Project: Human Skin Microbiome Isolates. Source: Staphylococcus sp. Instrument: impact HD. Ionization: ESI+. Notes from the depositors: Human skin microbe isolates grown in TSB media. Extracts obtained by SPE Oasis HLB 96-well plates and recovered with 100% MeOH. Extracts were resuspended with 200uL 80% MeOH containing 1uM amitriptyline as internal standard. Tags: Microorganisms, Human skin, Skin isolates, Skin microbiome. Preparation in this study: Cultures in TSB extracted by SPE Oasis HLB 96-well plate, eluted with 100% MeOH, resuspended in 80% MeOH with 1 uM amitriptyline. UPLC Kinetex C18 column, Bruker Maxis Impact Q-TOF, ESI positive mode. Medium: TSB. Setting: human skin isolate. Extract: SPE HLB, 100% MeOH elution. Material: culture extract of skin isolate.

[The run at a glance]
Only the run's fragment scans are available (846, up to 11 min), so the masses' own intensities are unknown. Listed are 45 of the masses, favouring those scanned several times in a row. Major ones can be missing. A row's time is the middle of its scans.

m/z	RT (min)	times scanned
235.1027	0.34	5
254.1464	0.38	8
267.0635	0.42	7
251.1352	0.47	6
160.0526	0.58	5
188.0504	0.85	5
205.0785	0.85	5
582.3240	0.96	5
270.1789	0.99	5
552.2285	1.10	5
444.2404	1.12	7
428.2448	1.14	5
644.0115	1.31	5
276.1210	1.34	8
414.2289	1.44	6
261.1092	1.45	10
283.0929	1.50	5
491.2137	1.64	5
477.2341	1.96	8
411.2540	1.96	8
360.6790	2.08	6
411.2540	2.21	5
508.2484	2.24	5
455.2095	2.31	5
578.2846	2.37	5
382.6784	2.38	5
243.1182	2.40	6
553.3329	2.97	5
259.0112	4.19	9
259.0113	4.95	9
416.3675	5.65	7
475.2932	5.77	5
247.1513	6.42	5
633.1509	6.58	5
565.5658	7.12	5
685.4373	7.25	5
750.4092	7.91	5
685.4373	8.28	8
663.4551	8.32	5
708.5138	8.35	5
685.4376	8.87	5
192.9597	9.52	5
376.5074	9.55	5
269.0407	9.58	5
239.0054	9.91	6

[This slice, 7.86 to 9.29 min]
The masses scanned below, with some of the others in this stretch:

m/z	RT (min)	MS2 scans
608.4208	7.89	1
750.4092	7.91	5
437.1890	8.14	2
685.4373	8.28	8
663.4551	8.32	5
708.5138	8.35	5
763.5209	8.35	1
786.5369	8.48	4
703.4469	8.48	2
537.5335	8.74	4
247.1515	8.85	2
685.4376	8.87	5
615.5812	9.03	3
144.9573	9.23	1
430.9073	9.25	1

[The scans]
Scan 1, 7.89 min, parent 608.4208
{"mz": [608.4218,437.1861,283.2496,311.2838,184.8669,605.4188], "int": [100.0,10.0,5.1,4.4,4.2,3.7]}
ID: Tentative composition C31H64NO6P2+. A better scan would help confirm this.

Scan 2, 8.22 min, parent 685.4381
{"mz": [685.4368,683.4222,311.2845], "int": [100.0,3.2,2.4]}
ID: Composition C42H63NaO4P+; not identified further. Another ion of the same compound would help confirm this.

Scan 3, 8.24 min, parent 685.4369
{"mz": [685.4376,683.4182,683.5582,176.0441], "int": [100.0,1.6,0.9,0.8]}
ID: Composition C42H63NaO4P+; not identified further. Another ion of the same compound would help confirm this.

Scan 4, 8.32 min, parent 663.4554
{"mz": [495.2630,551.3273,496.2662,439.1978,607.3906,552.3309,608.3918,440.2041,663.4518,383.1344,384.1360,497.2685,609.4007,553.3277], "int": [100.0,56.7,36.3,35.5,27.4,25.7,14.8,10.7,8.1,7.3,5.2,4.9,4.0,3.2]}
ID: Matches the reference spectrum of Tris(2,4-di-tert-butylphenyl)phosphate. Formula C42H63O4P, ion [M+H]+, structure CC(C)(C)c1ccc(OP(=O)(Oc2ccc(C(C)(C)C)cc2C(C)(C)C)Oc2ccc(C(C)(C)C)cc2C(C)(C)C)c(C(C)(C)C)c1.
Assigned peaks: 551.3273 C34H48O4P+ (loss of C8H16) | 607.3906 C38H56O4P+ (loss of C4H8) | 663.4518 precursor

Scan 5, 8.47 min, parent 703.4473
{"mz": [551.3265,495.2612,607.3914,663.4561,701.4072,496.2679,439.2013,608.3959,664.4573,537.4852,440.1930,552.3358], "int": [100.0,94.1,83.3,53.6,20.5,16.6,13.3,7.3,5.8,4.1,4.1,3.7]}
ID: Tentative composition C42H65NaO5P+. Estimated probability 0.87.
Assigned peaks: 439.2013 C24H33NaO4P+ | 607.3914 C38H56O4P+ (loss of C4H9NaO)

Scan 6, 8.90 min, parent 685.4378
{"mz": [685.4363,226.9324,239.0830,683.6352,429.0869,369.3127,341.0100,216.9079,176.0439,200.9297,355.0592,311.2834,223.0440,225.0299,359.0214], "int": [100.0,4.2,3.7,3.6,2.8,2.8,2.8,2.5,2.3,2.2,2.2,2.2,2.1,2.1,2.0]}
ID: Composition C42H63NaO4P+; not identified further. Another ion of the same compound would help confirm this.

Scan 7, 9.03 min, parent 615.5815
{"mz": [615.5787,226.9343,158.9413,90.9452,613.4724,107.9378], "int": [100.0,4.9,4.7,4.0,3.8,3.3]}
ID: Likely inorganic or metal-containing ion. Estimated probability 0.80.

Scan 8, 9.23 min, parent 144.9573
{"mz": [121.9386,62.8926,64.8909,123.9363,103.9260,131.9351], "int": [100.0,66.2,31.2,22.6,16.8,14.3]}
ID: Likely inorganic or metal-containing ion. Estimated probability 0.80.

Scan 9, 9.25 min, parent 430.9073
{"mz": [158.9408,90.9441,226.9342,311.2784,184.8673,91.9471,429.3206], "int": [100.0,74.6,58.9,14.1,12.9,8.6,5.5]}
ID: Likely inorganic or metal-containing ion. Estimated probability 0.80.

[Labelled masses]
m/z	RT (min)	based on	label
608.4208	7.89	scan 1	tentatively C31H64NO6P2+
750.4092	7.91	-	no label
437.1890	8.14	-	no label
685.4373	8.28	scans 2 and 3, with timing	probably [M+Na]+ of the molecule that gives 663.4551 (putatively Tris(2,4-di-tert-butylphenyl)phosphate), usually a lab contaminant
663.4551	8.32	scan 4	putatively Tris(2,4-di-tert-butylphenyl)phosphate, C42H63O4P [M+H]+, usually a lab contaminant
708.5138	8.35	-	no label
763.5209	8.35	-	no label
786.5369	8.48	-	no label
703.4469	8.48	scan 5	tentatively C42H65NaO5P+
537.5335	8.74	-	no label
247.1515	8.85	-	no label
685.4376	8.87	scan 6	probably C42H63NaO4P+
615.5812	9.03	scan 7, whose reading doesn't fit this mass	no label
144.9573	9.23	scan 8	probably an inorganic or metal-containing ion
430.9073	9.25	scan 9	probably an inorganic or metal-containing ion

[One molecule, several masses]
- At 8.32 min, 2 masses probably come from one molecule, putatively Tris(2,4-di-tert-butylphenyl)phosphate (C42H63O4P), usually a lab contaminant: 663.4551 [M+H]+ and 685.4373 [M+Na]+.